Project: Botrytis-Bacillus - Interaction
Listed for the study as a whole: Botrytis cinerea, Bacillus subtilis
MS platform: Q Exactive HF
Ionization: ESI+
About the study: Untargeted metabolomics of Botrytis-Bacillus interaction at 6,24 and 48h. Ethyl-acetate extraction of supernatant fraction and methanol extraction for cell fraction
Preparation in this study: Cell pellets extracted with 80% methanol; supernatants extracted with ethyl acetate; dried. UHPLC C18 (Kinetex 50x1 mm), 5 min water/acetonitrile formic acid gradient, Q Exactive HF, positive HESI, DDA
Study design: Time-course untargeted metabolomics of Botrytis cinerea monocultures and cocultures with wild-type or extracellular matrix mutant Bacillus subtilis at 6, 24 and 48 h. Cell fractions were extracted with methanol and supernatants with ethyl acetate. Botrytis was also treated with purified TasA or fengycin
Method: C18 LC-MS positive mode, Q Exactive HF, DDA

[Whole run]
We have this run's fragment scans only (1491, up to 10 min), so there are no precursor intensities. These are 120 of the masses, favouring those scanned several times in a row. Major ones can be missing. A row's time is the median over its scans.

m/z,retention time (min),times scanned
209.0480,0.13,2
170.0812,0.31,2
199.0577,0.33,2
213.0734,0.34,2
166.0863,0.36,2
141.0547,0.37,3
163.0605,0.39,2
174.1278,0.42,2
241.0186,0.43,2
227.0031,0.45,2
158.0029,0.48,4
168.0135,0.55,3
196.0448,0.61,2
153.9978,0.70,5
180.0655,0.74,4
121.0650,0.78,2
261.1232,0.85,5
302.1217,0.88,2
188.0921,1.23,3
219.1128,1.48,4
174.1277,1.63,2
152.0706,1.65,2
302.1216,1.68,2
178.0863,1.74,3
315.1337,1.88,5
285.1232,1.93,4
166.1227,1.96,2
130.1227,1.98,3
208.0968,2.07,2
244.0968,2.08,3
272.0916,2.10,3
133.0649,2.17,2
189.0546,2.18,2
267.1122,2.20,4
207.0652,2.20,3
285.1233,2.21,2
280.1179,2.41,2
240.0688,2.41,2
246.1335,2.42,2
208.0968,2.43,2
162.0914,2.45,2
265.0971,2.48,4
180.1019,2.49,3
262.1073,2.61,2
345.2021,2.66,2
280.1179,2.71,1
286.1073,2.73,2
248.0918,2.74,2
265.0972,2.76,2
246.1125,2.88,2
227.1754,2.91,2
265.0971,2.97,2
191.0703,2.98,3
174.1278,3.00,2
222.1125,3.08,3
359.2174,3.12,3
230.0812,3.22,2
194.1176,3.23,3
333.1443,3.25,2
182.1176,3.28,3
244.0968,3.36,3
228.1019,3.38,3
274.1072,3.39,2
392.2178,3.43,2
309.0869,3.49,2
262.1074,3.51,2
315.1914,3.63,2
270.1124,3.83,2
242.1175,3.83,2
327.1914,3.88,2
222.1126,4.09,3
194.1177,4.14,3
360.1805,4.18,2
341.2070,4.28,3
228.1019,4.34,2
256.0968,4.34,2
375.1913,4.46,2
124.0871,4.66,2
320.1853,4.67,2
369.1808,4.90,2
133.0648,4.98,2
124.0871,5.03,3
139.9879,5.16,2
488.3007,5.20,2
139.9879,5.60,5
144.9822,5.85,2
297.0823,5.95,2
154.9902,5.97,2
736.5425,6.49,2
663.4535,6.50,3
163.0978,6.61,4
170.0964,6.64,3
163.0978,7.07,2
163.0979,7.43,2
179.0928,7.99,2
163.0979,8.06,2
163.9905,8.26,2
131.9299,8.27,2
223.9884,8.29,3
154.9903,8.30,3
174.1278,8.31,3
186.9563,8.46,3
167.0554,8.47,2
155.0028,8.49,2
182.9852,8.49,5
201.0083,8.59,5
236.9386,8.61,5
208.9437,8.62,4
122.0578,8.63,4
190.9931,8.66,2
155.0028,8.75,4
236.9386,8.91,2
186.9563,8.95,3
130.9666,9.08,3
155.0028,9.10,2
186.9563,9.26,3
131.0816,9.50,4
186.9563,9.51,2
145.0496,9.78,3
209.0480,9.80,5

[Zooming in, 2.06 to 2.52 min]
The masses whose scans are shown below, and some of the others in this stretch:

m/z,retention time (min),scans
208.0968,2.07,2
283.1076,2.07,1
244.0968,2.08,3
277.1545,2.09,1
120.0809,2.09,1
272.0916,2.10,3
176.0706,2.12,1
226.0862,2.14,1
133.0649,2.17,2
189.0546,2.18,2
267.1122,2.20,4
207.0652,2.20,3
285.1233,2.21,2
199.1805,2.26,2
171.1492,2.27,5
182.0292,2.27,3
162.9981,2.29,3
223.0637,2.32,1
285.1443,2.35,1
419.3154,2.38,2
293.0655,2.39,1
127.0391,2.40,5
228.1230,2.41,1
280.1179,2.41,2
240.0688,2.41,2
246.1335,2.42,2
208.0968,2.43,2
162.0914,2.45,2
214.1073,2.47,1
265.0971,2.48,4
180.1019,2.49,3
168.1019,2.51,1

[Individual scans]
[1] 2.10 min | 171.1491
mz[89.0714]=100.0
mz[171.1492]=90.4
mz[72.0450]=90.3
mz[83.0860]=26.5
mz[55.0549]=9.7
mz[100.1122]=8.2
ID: C9H19N2O+; most likely C9H18N2O as [M+H]+. No structure assigned. (p = 0.90).
Peak assignments: 55.0549: C4H7+ | 72.0450: C3H6NO+ loss of C6H13N | 83.0860: C6H11+ loss of C3H8N2O | 89.0714: C3H9N2O+ loss of C6H10 | 100.1122: C6H14N+ loss of C3H5NO | 171.1492: C9H19N2O+ precursor
Structure candidates for C9H18N2O [M+H]+, most likely first: 3-Cyclohexyl-1,1-dimethylurea, CN(C)C(=O)NC1CCCCC1, p=0.28 | something else, p=0.72

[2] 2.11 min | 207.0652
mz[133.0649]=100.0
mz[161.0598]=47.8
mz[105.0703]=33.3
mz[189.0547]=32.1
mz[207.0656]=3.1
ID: Ion formula C11H11O4+; adduct and structure open. (p = 1.00).
Peak assignments: 105.0703: C8H9+ | 133.0649: C9H9O+ loss of C2H2O3 | 161.0598: C10H9O2+ loss of CH2O2 | 189.0547: C11H9O3+ loss of H2O | 207.0656: C11H11O4+ precursor

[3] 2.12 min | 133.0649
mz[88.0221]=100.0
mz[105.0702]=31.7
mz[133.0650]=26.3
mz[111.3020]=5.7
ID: Ion formula C9H9O+; adduct and structure open. This scan alone may not settle the call. Much of the strong signal is not assigned to this ion.

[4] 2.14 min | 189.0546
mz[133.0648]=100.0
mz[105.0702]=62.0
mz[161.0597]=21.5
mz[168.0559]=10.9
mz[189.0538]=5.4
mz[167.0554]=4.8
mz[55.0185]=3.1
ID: Ion formula C11H9O3+; adduct and structure open. (p = 1.00).
Peak assignments: 105.0702: C8H9+ loss of C3O3 | 133.0648: C9H9O+ loss of C2O2 | 161.0597: C10H9O2+ loss of CO | 189.0538: C11H9O3+ precursor

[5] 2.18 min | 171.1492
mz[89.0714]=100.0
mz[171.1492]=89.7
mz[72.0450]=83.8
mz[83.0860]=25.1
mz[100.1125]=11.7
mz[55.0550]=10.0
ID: C9H19N2O+; most likely C9H18N2O as [M+H]+. No structure assigned. (p = 0.90).
Peak assignments: 55.0550: C4H7+ | 72.0450: C3H6NO+ loss of C6H13N | 83.0860: C6H11+ loss of C3H8N2O | 89.0714: C3H9N2O+ loss of C6H10 | 100.1125: C6H14N+ loss of C3H5NO | 171.1492: C9H19N2O+ precursor
Structure candidates for C9H18N2O [M+H]+, most likely first: 3-Cyclohexyl-1,1-dimethylurea, CN(C)C(=O)NC1CCCCC1, p=0.28 | something else, p=0.72

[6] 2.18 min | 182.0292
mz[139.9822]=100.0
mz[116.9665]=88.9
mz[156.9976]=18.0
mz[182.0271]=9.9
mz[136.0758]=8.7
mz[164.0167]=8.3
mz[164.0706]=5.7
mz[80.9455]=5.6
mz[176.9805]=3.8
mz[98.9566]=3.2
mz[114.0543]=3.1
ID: Reads as inorganic or metal-containing ion. (p = 0.80)

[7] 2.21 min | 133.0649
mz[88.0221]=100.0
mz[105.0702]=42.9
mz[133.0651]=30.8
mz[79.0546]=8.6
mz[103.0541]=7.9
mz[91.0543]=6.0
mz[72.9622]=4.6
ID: Ion formula C9H9O+; adduct and structure open. Much of the strong signal is not assigned to this ion.

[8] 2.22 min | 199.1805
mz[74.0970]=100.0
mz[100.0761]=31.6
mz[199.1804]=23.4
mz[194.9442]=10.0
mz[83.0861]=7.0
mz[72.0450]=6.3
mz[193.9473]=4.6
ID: C11H23N2O+; most likely C11H22N2O as [M+H]+. No structure assigned. (p = 0.95). Class: Organic carbonic acids and derivatives.
Peak assignments: 72.0450: C3H6NO+ | 74.0970: C4H12N+ | 83.0861: C6H11+ | 100.0761: C5H10NO+ loss of C6H13N | 199.1804: C11H23N2O+ precursor
Structure candidates for C11H22N2O [M+H]+, most likely first: 3-cyclohexyl-1,1-diethylurea, CCN(CC)C(=O)NC1CCCCC1, p=0.20 | something else, p=0.80

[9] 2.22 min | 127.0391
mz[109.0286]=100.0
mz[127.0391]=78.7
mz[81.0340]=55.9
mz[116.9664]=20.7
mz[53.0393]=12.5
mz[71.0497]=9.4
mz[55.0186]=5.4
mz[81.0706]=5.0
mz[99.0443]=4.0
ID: Ion formula C6H7O3+; adduct and structure open. (p = 1.00).
Peak assignments: 53.0393: C4H5+ loss of C2H2O3 | 55.0186: C3H3O+ loss of C3H4O2 | 71.0497: C4H7O+ loss of C2O2 | 81.0340: C5H5O+ loss of CH2O2 | 99.0443: C5H7O2+ loss of CO | 109.0286: C6H5O2+ loss of H2O | 127.0391: C6H7O3+ precursor

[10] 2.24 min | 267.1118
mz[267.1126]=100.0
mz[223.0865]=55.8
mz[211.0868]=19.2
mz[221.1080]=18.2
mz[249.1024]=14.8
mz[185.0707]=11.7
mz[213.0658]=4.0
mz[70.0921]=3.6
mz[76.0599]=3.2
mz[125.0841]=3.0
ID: C16H15N2O2+; most likely C16H14N2O2 as [M+H]+. No structure assigned. (p = 0.95).
Peak assignments: 185.0707: C11H9N2O+ loss of C5H6O | 211.0868: C13H11N2O+ loss of C3H4O | 213.0658: C12H9N2O2+ loss of C4H6 | 221.1080: C15H13N2+ loss of CH2O2 | 223.0865: C14H11N2O+ loss of C2H4O | 249.1024: C16H13N2O+ loss of H2O | 267.1126: C16H15N2O2+ precursor
Structure candidates for C16H14N2O2 [M+H]+, most likely first: O=CCCCC(=O)c1nccc2c1[nH]c1ccccc12 (in silico), p=0.11 | CC(=O)CCC(=O)c1nccc2c1[nH]c1ccccc12 (in silico), p=0.05 | something else, p=0.84

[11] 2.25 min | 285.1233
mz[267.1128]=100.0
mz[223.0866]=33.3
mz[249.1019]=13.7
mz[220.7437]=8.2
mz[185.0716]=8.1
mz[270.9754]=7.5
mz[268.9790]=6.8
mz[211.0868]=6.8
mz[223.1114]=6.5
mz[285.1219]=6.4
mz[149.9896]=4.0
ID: [M+H]+ of C16H16N2O3; a weak lead is Fusarindole D, O=C(CCC(O)CO)c1nccc2c1[nH]c1ccccc12 or something close to it. (p = 0.51).
Peak assignments: 185.0716: C11H9N2O+ | 211.0868: C13H11N2O+ loss of C3H6O2 | 223.0866: C14H11N2O+ loss of C2H6O2 | 249.1019: C16H13N2O+ loss of 2 H2O | 267.1128: C16H15N2O2+ loss of H2O | 285.1219: C16H17N2O3+ precursor
Structure candidates for C16H16N2O3 [M+H]+, most likely first: Fusarindole D, O=C(CCC(O)CO)c1nccc2c1[nH]c1ccccc12, p=0.31 | Fusarindole E, O=C(c1nccc2c1[nH]c1ccccc12)C(O)CCCO, p=0.08 | CC(O)C(O)CC(=O)c1nccc2c1[nH]c1ccccc12 (in silico), p=0.03 | something else, p=0.58

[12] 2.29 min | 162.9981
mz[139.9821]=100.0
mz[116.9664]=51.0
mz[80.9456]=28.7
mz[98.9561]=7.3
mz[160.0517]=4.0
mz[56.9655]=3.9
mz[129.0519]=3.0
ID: Reads as inorganic or metal-containing ion. (p = 0.80)

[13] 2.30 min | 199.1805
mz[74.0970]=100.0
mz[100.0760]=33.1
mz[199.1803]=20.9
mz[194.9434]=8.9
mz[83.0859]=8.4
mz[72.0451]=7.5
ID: C11H23N2O+; most likely C11H22N2O as [M+H]+. No structure assigned. (p = 0.95).
Peak assignments: 72.0451: C3H6NO+ | 74.0970: C4H12N+ | 83.0859: C6H11+ | 100.0760: C5H10NO+ loss of C6H13N | 199.1803: C11H23N2O+ precursor
Structure candidates for C11H22N2O [M+H]+, most likely first: 3-cyclohexyl-1,1-diethylurea, CCN(CC)C(=O)NC1CCCCC1, p=0.20 | something else, p=0.80

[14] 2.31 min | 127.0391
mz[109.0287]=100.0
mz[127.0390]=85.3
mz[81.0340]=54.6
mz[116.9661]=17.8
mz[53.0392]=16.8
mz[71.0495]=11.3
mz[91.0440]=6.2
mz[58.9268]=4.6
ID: Ion formula C6H7O3+; adduct and structure open. (p = 1.00).
Peak assignments: 53.0392: C4H5+ loss of C2H2O3 | 71.0495: C4H7O+ loss of C2O2 | 81.0340: C5H5O+ loss of CH2O2 | 109.0287: C6H5O2+ loss of H2O | 127.0390: C6H7O3+ precursor

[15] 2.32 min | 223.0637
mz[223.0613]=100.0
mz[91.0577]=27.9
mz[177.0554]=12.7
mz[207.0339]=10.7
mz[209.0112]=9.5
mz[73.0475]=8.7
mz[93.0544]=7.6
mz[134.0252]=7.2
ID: Reads as siloxane background ion. (p = 0.95)

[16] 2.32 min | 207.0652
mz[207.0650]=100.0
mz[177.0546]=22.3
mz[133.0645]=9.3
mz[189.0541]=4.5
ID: Ion formula C11H11O4+; adduct and structure open. (p = 1.00).
Peak assignments: 133.0645: C9H9O+ loss of C2H2O3 | 177.0546: C10H9O3+ loss of CH2O | 189.0541: C11H9O3+ loss of H2O | 207.0650: C11H11O4+ precursor
Structure candidates for C11H10O4 [M+H]+, most likely first: 3-(1,3-dioxol-4-yl)-4-methylbenzoic acid, Cc1ccc(C(=O)O)cc1C1=COCO1, p=0.27 | 7-hydroxy-4-(2-hydroxyethyl)chromen-2-one, O=c1cc(CCO)c2ccc(O)cc2o1, p=0.05 | something else, p=0.68

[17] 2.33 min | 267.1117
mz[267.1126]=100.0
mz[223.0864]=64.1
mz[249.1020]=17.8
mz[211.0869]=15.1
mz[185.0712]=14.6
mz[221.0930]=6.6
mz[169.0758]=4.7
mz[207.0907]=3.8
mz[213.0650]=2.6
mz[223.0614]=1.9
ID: Appears at about the same time as scan 11, and together they fit one molecule, C16H16N2O3, as [M+H]+ there and [M+H-H2O]+ here. The ion is then C16H15N2O2+.
Peak assignments: 169.0758: C11H9N2+ loss of C5H6O2 | 185.0712: C11H9N2O+ loss of C5H6O | 211.0869: C13H11N2O+ loss of C3H4O | 223.0864: C14H11N2O+ loss of C2H4O | 249.1020: C16H13N2O+ loss of H2O | 267.1126: C16H15N2O2+ precursor
Structure candidates for C16H14N2O2 [M+H]+, most likely first: O=CCCCC(=O)c1nccc2c1[nH]c1ccccc12 (in silico), p=0.11 | CC(=O)CCC(=O)c1nccc2c1[nH]c1ccccc12 (in silico), p=0.05 | something else, p=0.84

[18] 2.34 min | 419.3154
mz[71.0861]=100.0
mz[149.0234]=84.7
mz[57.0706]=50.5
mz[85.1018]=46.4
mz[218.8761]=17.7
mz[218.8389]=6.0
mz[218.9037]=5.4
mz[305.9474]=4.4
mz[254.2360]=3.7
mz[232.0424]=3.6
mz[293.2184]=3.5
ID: C26H43O4+; most likely C26H42O4 as [M+H]+. No structure assigned. (p = 0.96). Class: Benzene and substituted derivatives.
Peak assignments: 57.0706: C4H9+ | 71.0861: C5H11+ | 85.1018: C6H13+ | 149.0234: C8H5O3+

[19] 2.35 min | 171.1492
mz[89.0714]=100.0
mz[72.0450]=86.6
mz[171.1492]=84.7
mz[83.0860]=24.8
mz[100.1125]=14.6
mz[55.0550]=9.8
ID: C9H19N2O+; most likely C9H18N2O as [M+H]+. No structure assigned. (p = 0.90).
Peak assignments: 55.0550: C4H7+ | 72.0450: C3H6NO+ loss of C6H13N | 83.0860: C6H11+ loss of C3H8N2O | 89.0714: C3H9N2O+ loss of C6H10 | 100.1125: C6H14N+ loss of C3H5NO | 171.1492: C9H19N2O+ precursor
Structure candidates for C9H18N2O [M+H]+, most likely first: 3-Cyclohexyl-1,1-dimethylurea, CN(C)C(=O)NC1CCCCC1, p=0.28 | something else, p=0.72

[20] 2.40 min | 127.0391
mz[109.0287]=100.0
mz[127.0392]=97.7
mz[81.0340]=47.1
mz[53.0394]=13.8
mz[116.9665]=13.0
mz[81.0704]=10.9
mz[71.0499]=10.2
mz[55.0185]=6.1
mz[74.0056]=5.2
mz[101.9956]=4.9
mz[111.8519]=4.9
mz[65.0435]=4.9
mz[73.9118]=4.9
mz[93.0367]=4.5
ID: Ion formula C6H7O3+; adduct and structure open. (p = 1.00).
Peak assignments: 53.0394: C4H5+ loss of C2H2O3 | 55.0185: C3H3O+ loss of C3H4O2 | 71.0499: C4H7O+ loss of C2O2 | 81.0340: C5H5O+ loss of CH2O2 | 109.0287: C6H5O2+ loss of H2O | 127.0392: C6H7O3+ precursor

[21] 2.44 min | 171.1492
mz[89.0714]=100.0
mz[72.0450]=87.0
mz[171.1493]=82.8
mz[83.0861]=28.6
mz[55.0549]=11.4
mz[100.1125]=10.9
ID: C9H19N2O+; most likely C9H18N2O as [M+H]+. No structure assigned. (p = 0.90).
Peak assignments: 55.0549: C4H7+ | 72.0450: C3H6NO+ loss of C6H13N | 83.0861: C6H11+ loss of C3H8N2O | 89.0714: C3H9N2O+ loss of C6H10 | 100.1125: C6H14N+ loss of C3H5NO | 171.1493: C9H19N2O+ precursor
Structure candidates for C9H18N2O [M+H]+, most likely first: 3-Cyclohexyl-1,1-dimethylurea, CN(C)C(=O)NC1CCCCC1, p=0.28 | something else, p=0.72

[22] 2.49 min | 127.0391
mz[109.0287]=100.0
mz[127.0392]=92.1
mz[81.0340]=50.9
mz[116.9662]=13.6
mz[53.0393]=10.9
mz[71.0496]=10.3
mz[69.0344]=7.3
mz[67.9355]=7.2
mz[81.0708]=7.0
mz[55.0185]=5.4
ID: Ion formula C6H7O3+; adduct and structure open. (p = 1.00).
Peak assignments: 53.0393: C4H5+ loss of C2H2O3 | 55.0185: C3H3O+ loss of C3H4O2 | 69.0344: C4H5O+ loss of C2H2O2 | 71.0496: C4H7O+ loss of C2O2 | 81.0340: C5H5O+ loss of CH2O2 | 109.0287: C6H5O2+ loss of H2O | 127.0392: C6H7O3+ precursor

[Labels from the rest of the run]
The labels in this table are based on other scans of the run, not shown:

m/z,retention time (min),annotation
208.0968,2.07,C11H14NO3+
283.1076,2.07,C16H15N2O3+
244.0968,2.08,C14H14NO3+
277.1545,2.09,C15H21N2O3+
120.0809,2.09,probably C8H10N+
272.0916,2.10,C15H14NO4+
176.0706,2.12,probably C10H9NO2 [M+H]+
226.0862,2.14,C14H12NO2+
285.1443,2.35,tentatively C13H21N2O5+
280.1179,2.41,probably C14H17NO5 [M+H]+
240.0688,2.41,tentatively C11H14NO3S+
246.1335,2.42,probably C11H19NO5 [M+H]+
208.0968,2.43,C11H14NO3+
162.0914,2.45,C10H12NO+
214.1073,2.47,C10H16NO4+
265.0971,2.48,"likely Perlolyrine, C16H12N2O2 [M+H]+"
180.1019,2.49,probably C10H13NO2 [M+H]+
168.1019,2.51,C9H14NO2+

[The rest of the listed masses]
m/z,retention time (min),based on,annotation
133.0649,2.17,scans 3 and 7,probably C9H9O+ (the spectrum may be mixed)
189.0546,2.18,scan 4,C11H9O3+
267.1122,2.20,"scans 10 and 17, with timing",probably [M+H-H2O]+ of the molecule that gives 285.1233 (tentatively Fusarindole D or an isomer)
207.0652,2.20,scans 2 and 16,C11H11O4+
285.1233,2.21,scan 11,"tentatively Fusarindole D or an isomer, C16H16N2O3 [M+H]+"
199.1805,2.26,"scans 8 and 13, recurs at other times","probably C11H22N2O [M+H]+ (perhaps background, or a peak's tail)"
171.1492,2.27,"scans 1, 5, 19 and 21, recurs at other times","probably C9H18N2O [M+H]+ (perhaps background, or a peak's tail)"
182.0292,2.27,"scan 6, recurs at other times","probably an inorganic or metal-containing ion (perhaps background, or a peak's tail)"
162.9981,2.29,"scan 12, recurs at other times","probably an inorganic or metal-containing ion (perhaps background, or a peak's tail)"
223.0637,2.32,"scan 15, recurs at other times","probably a siloxane background ion (perhaps background, or a peak's tail)"
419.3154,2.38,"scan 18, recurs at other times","probably C26H42O4 [M+H]+ (perhaps background, or a peak's tail)"
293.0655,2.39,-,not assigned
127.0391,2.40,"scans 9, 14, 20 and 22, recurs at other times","C6H7O3+ (perhaps background, or a peak's tail)"
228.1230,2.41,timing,probably [M+H-H2O]+ of the molecule that gives 246.1335 (C11H19NO5)

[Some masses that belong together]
- At 2.21 min, 2 masses probably come from one molecule, tentatively Fusarindole D or an isomer (C16H16N2O3): 285.1233 [M+H]+ and 267.1122 [M+H-H2O]+.
- At 2.42 min, 2 masses probably come from one molecule, C11H19NO5: 246.1335 [M+H]+ and 228.1230 [M+H-H2O]+.